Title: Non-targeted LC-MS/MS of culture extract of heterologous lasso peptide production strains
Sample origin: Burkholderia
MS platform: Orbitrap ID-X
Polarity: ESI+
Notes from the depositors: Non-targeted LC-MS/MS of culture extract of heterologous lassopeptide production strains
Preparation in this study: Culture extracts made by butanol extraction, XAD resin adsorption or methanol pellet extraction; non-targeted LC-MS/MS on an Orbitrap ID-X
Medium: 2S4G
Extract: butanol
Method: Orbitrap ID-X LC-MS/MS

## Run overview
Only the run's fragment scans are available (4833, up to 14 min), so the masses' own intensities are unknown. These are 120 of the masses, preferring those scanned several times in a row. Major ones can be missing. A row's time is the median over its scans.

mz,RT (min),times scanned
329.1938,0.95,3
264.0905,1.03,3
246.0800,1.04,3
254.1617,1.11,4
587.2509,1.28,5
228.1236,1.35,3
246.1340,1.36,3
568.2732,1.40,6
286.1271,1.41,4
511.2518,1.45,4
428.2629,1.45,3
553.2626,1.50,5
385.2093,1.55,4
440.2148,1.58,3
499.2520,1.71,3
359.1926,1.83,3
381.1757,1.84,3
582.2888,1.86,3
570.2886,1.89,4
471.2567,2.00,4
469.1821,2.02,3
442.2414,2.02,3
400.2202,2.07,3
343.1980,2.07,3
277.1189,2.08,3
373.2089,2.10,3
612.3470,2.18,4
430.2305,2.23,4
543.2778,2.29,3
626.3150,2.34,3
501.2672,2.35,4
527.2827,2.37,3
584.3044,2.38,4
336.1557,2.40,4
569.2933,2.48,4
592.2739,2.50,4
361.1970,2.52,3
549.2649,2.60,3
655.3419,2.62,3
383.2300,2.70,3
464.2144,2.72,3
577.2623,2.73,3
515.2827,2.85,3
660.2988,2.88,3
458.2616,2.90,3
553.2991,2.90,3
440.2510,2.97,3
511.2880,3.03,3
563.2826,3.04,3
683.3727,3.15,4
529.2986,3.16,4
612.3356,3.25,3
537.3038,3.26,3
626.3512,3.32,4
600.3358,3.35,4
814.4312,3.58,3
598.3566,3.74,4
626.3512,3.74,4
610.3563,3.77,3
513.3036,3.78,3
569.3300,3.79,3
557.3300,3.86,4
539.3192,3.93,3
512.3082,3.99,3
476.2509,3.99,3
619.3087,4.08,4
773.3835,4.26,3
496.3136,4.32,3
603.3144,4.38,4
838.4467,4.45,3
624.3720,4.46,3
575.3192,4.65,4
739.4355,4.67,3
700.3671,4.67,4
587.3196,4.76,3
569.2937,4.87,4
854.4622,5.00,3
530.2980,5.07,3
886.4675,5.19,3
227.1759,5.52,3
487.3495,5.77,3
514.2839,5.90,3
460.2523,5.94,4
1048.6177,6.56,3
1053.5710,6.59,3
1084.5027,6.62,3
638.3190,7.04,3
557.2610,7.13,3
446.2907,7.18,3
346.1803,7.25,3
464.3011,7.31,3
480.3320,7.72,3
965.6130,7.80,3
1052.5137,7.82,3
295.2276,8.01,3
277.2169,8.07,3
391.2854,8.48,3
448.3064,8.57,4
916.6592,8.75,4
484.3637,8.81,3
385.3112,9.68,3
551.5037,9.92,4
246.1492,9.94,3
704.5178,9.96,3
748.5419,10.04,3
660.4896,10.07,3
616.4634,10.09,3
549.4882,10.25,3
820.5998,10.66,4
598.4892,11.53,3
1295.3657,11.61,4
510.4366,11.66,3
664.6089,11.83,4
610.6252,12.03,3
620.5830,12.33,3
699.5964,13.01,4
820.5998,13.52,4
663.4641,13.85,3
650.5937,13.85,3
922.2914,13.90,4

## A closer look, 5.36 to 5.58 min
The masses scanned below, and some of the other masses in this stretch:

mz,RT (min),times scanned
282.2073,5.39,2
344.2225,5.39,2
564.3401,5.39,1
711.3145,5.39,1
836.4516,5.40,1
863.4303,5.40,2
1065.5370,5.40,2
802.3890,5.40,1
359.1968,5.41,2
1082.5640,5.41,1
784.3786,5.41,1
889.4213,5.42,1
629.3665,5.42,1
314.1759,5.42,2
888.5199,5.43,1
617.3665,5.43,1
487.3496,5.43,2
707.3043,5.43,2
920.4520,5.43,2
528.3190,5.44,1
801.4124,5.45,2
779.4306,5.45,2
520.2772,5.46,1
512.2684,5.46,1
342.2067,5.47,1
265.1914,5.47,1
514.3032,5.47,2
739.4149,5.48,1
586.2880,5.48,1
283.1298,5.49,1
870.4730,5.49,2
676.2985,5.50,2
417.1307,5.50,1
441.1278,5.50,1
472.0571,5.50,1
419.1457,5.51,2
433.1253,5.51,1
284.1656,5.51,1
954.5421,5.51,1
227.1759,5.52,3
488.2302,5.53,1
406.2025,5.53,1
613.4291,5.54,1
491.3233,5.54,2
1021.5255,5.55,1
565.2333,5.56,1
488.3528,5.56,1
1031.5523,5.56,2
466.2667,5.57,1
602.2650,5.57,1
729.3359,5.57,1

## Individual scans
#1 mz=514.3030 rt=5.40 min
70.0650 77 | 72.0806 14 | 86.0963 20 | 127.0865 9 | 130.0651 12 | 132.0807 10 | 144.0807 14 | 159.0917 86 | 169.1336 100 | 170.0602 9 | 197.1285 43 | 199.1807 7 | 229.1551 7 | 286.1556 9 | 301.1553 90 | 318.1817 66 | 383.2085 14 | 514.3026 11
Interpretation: C27H40N5O5+; most likely C27H39N5O5 as [M+H]+. No structure assigned. (p = 1.00). Class: Polypeptides.
Peak formulas, by exact mass: 514.3026: precursor | 383.2085: C21H27N4O3+ | 318.1817: C17H24N3O3+ | 301.1553: C17H21N2O3+ | 286.1556: C16H20N3O2+ | 229.1551: C11H21N2O3+ | 199.1807: C11H23N2O+ | 197.1285: C10H17N2O2+ | 170.0602: C11H8NO+ | 169.1336: C9H17N2O+ | 159.0917: C10H11N2+ | 144.0807: C10H10N+ | 132.0807: C9H10N+ | 130.0651: C9H8N+ | 127.0865: C6H11N2O+ | 86.0963: C5H12N+ | 72.0806: C4H10N+ | 70.0650: C4H8N+

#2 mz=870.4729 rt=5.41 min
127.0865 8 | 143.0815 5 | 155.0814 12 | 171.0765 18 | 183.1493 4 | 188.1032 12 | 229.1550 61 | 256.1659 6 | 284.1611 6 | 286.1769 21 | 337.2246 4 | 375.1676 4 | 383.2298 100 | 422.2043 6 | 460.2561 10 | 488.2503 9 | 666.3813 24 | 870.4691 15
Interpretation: C42H64N9O11+; most likely C42H63N9O11 as [M+H]+. No structure assigned. (p = 0.96).
Peak formulas, by exact mass: 870.4691: precursor | 666.3813: C31H52N7O9+ | 256.1659: C12H22N3O3+ | 229.1550: C11H21N2O3+ | 188.1032: C7H14N3O3+ | 171.0765: C7H11N2O3+ | 155.0814: C7H11N2O2+ | 143.0815: C6H11N2O2+ | 127.0865: C6H11N2O+

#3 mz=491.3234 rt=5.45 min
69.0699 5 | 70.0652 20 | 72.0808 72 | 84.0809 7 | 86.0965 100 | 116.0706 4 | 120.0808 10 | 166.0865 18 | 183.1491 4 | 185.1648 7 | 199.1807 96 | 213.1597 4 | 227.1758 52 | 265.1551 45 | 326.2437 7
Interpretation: C26H43N4O5+; most likely C26H42N4O5 as [M+H]+. No structure assigned. (p = 0.98). Class: Polypeptides.
Peak formulas, by exact mass: 326.2437: C17H32N3O3+ | 265.1551: C14H21N2O3+ | 227.1758: C12H23N2O2+ | 213.1597: C11H21N2O2+ | 199.1807: C11H23N2O+ | 185.1648: C10H21N2O+ | 183.1491: C10H19N2O+ | 166.0865: C9H12NO2+ | 120.0808: C8H10N+ | 86.0965: C5H12N+ | 84.0809: C5H10N+ | 72.0808: C4H10N+ | 70.0652: C4H8N+ | 69.0699: C5H9+
Possible structures for C26H42N4O5 [M+H]+ (probability): CC(C)CC(N)C(=O)NC(CC(C)C)C(=O)NC(C(=O)NC(Cc1ccccc1)C(=O)O)C(C)C (0.13) | CCC(C)C(NC(=O)C(N)CC(C)C)C(=O)NC(C(=O)NC(Cc1ccccc1)C(=O)O)C(C)C (in silico) (0.03) | none of these (0.84)

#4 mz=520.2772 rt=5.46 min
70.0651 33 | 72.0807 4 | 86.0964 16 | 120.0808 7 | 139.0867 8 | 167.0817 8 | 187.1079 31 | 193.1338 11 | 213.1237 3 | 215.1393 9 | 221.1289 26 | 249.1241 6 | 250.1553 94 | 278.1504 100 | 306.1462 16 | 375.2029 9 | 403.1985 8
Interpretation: Tentative composition C25H38N5O7+. (p = 0.68).
Peak formulas, by exact mass: 403.1985: C20H27N4O5+ | 375.2029: C19H27N4O4+ | 278.1504: C14H20N3O3+ | 250.1553: C13H20N3O2+ | 249.1241: C13H17N2O3+ | 221.1289: C12H17N2O2+ | 215.1393: C10H19N2O3+ | 193.1338: C11H17N2O+ | 187.1079: C8H15N2O3+ | 167.0817: C8H11N2O2+ | 139.0867: C7H11N2O+ | 120.0808: C8H10N+ | 86.0964: C5H12N+ | 70.0651: C4H8N+

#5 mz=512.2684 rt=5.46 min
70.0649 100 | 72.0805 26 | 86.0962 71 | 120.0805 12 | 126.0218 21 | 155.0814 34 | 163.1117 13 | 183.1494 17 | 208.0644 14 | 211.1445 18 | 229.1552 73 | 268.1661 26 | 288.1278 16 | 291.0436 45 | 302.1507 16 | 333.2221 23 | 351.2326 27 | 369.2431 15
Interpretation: By mass alone: 163.1117 C11H15O+, 155.0814 C7H11N2O2+, 120.0805 C8H10N+, 86.0962 C5H12N+, 72.0805 C4H10N+, 70.0649 C4H8N+. Ranked ion formulas (unconfirmed): C29H39ClN3O3+, score 0.12.

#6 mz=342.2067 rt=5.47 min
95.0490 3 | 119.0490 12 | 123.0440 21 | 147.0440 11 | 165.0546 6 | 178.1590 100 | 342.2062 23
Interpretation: The ion is C21H28NO3+. (p = 0.98). Class: Phenylpropanoic acids.
Peak formulas, by exact mass: 342.2062: precursor | 178.1590: C12H20N+ | 165.0546: C9H9O3+ | 147.0440: C9H7O2+ | 123.0440: C7H7O2+ | 119.0490: C8H7O+

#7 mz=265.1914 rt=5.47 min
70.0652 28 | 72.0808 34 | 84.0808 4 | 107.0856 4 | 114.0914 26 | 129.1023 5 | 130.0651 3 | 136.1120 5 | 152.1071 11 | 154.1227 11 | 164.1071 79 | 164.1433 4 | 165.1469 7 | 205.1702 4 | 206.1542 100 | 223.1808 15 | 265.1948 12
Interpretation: The ion is C15H25N2O2+. (p = 0.99).
Peak formulas, by exact mass: 223.1808: C13H23N2O+ | 206.1542: C13H20NO+ | 164.1071: C10H14NO+ | 154.1227: C9H16NO+ | 152.1071: C9H14NO+ | 136.1120: C9H14N+ | 129.1023: C6H13N2O+ | 114.0914: C6H12NO+ | 72.0808: C4H10N+ | 70.0652: C4H8N+

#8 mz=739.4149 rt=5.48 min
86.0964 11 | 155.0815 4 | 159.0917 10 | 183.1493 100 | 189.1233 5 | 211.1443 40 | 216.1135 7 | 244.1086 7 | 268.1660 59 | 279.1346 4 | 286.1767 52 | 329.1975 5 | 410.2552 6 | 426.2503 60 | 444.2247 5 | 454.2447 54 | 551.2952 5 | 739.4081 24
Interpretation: Tentative composition C37H55N8O8+. (p = 0.80).
Peak formulas, by exact mass: 739.4081: precursor | 444.2247: C22H30N5O5+ | 329.1975: C18H25N4O2+ | 268.1660: C13H22N3O3+ | 244.1086: C13H14N3O2+ | 216.1135: C12H14N3O+ | 211.1443: C11H19N2O2+ | 189.1233: C8H17N2O3+ | 183.1493: C10H19N2O+ | 159.0917: C10H11N2+ | 155.0815: C7H11N2O2+ | 86.0964: C5H12N+

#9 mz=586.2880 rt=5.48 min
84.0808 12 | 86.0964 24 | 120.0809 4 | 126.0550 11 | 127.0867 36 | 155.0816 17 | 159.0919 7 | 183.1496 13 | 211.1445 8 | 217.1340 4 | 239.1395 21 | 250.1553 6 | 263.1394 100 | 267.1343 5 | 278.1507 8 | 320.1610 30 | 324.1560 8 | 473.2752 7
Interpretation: C29H40N5O8+; most likely C29H39N5O8 as [M+H]+. No structure assigned. (p = 0.78).
Peak formulas, by exact mass: 473.2752: C25H37N4O5+ | 324.1560: C15H22N3O5+ | 320.1610: C16H22N3O4+ | 278.1507: C14H20N3O3+ | 267.1343: C13H19N2O4+ | 263.1394: C14H19N2O3+ | 250.1553: C13H20N3O2+ | 239.1395: C12H19N2O3+ | 217.1340: C13H17N2O+ | 211.1445: C11H19N2O2+ | 183.1496: C10H19N2O+ | 159.0919: C10H11N2+ | 155.0816: C7H11N2O2+ | 127.0867: C6H11N2O+ | 126.0550: C6H8NO2+ | 86.0964: C5H12N+ | 84.0808: C5H10N+

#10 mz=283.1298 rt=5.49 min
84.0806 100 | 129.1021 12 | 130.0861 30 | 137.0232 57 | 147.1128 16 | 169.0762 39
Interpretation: The ion is C13H19N2O5+. Possibly formed in the source. (p = 0.99).
Peak formulas, by exact mass: 169.0762: C11H9N2+ | 147.1128: C6H15N2O2+ | 137.0232: C7H5O3+ | 130.0861: C6H12NO2+ | 129.1021: C6H13N2O+ | 84.0806: C5H10N+

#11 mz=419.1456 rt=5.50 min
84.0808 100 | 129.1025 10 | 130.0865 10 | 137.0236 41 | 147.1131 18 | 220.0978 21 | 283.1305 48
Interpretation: [M+H]+ of C20H22N2O8; best candidate, uncertain: Azotochelin, O=C(NCCCCC(NC(=O)c1cccc(O)c1O)C(=O)O)c1cccc(O)c1O. (p = 0.68).
Peak formulas, by exact mass: 220.0978: C12H14NO3+ | 147.1131: C6H15N2O2+ | 137.0236: C7H5O3+ | 130.0865: C6H12NO2+ | 129.1025: C6H13N2O+ | 84.0808: C5H10N+
Possible structures for C20H22N2O8 [M+H]+ (probability): Azotochelin, O=C(NCCCCC(NC(=O)c1cccc(O)c1O)C(=O)O)c1cccc(O)c1O (0.68) | none of these (0.32)

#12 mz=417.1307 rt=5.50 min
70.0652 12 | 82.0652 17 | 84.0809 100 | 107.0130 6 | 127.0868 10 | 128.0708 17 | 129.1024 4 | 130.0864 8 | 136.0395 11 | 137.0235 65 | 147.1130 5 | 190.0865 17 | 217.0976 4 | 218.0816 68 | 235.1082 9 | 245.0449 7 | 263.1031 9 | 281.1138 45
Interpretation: By mass alone: 130.0864 C6H12NO2+, 128.0708 C6H10NO2+, 127.0868 C6H11N2O+, 84.0809 C5H10N+, 82.0652 C5H8N+, 70.0652 C4H8N+. Ranked ion formulas (unconfirmed): C21H25N2O3S2+, score 0.47; C20H21N2O8+, score 0.31.

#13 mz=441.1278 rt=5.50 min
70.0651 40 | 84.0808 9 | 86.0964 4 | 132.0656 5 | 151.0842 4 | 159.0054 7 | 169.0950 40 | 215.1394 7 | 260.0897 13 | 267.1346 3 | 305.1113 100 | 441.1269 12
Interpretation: Appears at about the same time as scan 11, and together they fit one molecule, C20H22N2O8, as [M+H]+ there and [M+Na]+ here. So this ion is probably C20H22N2NaO8+.
Peak formulas, by exact mass: 441.1269: precursor | 305.1113: C13H18N2NaO5+ | 260.0897: C12H15NNaO4+ | 169.0950: C6H14N2NaO2+ | 159.0054: C7H4NaO3+ | 132.0656: C5H10NO3+ | 86.0964: C5H12N+ | 84.0808: C5H10N+ | 70.0651: C4H8N+
Possible structures for C20H22N2O8 [M+Na]+ (probability): Azotochelin, O=C(NCCCCC(NC(=O)c1cccc(O)c1O)C(=O)O)c1cccc(O)c1O (0.50) | none of these (0.50)

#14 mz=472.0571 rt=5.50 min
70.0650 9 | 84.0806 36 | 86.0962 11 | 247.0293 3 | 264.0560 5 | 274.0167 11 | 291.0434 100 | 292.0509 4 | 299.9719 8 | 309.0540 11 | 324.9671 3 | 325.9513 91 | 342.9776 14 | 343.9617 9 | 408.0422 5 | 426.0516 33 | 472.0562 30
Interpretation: Mass differences fit CH2O2 to 426.0516. By mass alone: 86.0962 C5H12N+, 84.0806 C5H10N+, 70.0650 C4H8N+.

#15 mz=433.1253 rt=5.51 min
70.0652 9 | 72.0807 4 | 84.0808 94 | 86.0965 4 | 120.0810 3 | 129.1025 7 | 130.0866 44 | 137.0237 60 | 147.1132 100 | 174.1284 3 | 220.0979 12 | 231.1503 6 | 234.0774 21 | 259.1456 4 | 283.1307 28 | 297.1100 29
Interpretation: By mass alone: 147.1132 C6H15N2O2+, 130.0866 C6H12NO2+, 129.1025 C6H13N2O+, 84.0808 C5H10N+, 70.0652 C4H8N+.

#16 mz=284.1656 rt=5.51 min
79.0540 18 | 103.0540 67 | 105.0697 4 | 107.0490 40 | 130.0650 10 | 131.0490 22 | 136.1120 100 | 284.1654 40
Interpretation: The ion is C18H22NO2+. (p = 1.00).
Peak formulas, by exact mass: 284.1654: precursor | 136.1120: C9H14N+ | 131.0490: C9H7O+ | 130.0650: C9H8N+ | 107.0490: C7H7O+ | 105.0697: C8H9+ | 103.0540: C8H7+ | 79.0540: C6H7+

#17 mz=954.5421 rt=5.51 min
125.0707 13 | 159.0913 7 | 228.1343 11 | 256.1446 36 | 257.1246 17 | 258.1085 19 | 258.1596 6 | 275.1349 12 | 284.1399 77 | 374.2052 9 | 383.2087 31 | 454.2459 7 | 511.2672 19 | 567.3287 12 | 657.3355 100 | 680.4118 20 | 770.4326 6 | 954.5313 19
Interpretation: By mass alone: 159.0913 C10H11N2+, 125.0707 C6H9N2O+.

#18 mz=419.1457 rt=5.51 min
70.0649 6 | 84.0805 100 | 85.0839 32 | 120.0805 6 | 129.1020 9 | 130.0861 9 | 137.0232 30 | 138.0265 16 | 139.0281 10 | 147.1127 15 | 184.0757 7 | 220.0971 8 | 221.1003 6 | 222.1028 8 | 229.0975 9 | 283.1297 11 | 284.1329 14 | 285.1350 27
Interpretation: C20H23N2O8+; most likely C20H22N2O8 as [M+H]+. No structure assigned. (p = 0.98).
Peak formulas, by exact mass: 285.1350: C17H19NO3+• | 283.1297: C13H19N2O5+ | 229.0975: C13H13N2O2+ | 220.0971: C12H14NO3+ | 184.0757: C12H10NO+ | 147.1127: C6H15N2O2+ | 137.0232: C7H5O3+ | 130.0861: C6H12NO2+ | 129.1020: C6H13N2O+ | 120.0805: C8H10N+ | 84.0805: C5H10N+ | 70.0649: C4H8N+
Possible structures for C20H22N2O8 [M+H]+ (probability): Azotochelin, O=C(NCCCCC(NC(=O)c1cccc(O)c1O)C(=O)O)c1cccc(O)c1O (0.49) | none of these (0.51)

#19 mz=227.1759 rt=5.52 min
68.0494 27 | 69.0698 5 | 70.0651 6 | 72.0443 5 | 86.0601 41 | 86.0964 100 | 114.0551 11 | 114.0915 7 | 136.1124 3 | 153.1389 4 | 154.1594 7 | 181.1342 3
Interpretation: The ion is C12H23N2O2+. (p = 0.99). Class: Carboxylic acids and derivatives.
Peak formulas, by exact mass: 154.1594: C10H20N+ | 153.1389: C9H17N2+ | 114.0915: C6H12NO+ | 114.0551: C5H8NO2+ | 86.0964: C5H12N+ | 86.0601: C4H8NO+ | 72.0443: C3H6NO+ | 70.0651: C4H8N+ | 69.0698: C5H9+ | 68.0494: C4H6N+

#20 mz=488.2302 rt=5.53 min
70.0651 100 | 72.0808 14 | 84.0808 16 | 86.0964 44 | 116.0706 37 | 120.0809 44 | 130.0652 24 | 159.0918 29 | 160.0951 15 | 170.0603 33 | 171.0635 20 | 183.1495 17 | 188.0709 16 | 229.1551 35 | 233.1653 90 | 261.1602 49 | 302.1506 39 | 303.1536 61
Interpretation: [M+H]+ of C27H29N5O4; a weak lead is NC(Cc1c[nH]c2ccccc12)C(=O)N1CCCC1C(=O)NC(Cc1c[nH]c2ccccc12)C(=O)O or something close to it. (p = 0.70).
Peak formulas, by exact mass: 302.1506: C16H20N3O3+ | 261.1602: C15H21N2O2+ | 233.1653: C14H21N2O+ | 229.1551: C11H21N2O3+ | 188.0709: C11H10NO2+ | 183.1495: C10H19N2O+ | 171.0635: C6H9N3O3+• | 170.0603: C11H8NO+ | 159.0918: C10H11N2+ | 130.0652: C9H8N+ | 120.0809: C8H10N+ | 116.0706: C5H10NO2+ | 86.0964: C5H12N+ | 84.0808: C5H10N+ | 72.0808: C4H10N+ | 70.0651: C4H8N+

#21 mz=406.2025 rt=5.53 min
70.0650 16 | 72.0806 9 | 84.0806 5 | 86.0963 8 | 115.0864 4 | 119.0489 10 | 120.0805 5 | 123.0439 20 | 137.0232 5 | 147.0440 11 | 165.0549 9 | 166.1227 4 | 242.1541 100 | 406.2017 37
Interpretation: By mass alone: 123.0439 C7H7O2+, 120.0805 C8H10N+, 86.0963 C5H12N+, 72.0806 C4H10N+, 70.0650 C4H8N+.

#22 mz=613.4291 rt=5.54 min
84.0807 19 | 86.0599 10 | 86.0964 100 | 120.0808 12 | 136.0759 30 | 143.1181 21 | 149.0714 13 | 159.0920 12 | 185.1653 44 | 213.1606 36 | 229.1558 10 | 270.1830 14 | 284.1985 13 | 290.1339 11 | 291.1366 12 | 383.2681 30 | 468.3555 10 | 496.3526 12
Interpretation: By mass alone: 159.0920 C10H11N2+, 143.1181 C7H15N2O+, 136.0759 C8H10NO+, 120.0808 C8H10N+, 86.0964 C5H12N+, 86.0599 C4H8NO+, 84.0807 C5H10N+. Ranked ion formulas (unconfirmed): C30H57N6O7+, score 0.12.

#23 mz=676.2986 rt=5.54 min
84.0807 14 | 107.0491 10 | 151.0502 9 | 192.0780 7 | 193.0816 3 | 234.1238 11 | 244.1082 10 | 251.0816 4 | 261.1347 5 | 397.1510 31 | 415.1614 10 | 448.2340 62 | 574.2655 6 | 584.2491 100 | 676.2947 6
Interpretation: By mass alone: 107.0491 C7H7O+, 84.0807 C5H10N+.

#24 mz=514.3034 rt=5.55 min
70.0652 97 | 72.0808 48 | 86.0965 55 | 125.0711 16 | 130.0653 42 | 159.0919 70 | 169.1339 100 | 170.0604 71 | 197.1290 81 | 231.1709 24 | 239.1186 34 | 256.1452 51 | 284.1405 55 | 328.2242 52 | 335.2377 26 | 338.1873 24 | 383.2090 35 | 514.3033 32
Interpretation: C27H40N5O5+; most likely C27H39N5O5 as [M+H]+. No structure assigned. (p = 1.00). Class: Polypeptides.
Peak formulas, by exact mass: 514.3033: precursor | 383.2090: C21H27N4O3+ | 338.1873: C20H24N3O2+ | 335.2377: C24H31O+ | 328.2242: C16H30N3O4+ | 284.1405: C16H18N3O2+ | 256.1452: C15H18N3O+ | 239.1186: C15H15N2O+ | 231.1709: C11H23N2O3+ | 197.1290: C10H17N2O2+ | 170.0604: C11H8NO+ | 169.1339: C9H17N2O+ | 159.0919: C10H11N2+ | 130.0653: C9H8N+ | 125.0711: C6H9N2O+ | 86.0965: C5H12N+ | 72.0808: C4H10N+ | 70.0652: C4H8N+

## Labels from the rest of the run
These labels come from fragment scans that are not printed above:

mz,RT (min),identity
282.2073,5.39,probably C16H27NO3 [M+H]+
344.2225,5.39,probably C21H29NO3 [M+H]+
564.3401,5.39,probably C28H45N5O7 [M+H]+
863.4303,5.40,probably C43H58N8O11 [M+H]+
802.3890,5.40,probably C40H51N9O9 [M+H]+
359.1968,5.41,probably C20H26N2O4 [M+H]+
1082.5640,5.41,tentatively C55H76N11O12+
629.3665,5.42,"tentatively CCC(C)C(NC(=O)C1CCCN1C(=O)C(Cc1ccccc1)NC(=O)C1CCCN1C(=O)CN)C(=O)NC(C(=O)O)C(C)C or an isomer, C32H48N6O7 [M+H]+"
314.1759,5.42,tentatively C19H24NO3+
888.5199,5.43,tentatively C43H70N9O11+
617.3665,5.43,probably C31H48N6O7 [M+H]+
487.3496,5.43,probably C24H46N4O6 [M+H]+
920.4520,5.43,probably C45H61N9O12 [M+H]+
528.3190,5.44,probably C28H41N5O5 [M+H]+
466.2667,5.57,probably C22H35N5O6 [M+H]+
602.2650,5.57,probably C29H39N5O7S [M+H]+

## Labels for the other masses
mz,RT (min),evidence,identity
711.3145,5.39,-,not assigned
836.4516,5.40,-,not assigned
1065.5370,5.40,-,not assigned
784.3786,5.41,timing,probably [M+H-H2O]+ of the molecule that gives 802.3890 (C40H51N9O9)
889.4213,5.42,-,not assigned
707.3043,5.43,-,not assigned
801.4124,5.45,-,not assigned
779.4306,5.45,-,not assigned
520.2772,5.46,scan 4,tentatively C25H38N5O7+
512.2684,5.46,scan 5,not assigned
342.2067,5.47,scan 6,C21H28NO3+
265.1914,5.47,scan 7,C15H25N2O2+
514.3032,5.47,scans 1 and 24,probably C27H39N5O5 [M+H]+
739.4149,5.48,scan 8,tentatively C37H55N8O8+
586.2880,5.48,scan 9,probably C29H39N5O8 [M+H]+
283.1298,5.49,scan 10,C13H19N2O5+
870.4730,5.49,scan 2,probably C42H63N9O11 [M+H]+
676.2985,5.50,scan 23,not assigned
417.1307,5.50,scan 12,not assigned
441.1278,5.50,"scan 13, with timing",probably [M+Na]+ of the molecule that gives 419.1457 (tentatively Azotochelin)
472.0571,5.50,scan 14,not assigned
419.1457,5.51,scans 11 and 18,"tentatively Azotochelin, C20H22N2O8 [M+H]+"
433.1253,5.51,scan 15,not assigned
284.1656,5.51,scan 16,C18H22NO2+
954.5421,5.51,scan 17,not assigned
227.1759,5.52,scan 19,C12H23N2O2+
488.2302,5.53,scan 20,"tentatively NC(Cc1c[nH]c2ccccc12)C(=O)N1CCCC1C(=O)NC(Cc1c[nH]c2ccccc12)C(=O)O or an isomer, C27H29N5O4 [M+H]+"
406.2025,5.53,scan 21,not assigned
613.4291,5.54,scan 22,not assigned
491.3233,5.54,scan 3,probably C26H42N4O5 [M+H]+
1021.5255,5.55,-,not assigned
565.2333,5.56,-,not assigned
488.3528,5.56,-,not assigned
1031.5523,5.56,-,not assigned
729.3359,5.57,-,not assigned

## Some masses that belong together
- At 5.40 min, 2 masses probably come from one molecule, C40H51N9O9: 802.3890 [M+H]+ and 784.3786 [M+H-H2O]+.
- At 5.51 min, 2 masses probably come from one molecule, tentatively Azotochelin (C20H22N2O8): 419.1457 [M+H]+ and 441.1278 [M+Na]+.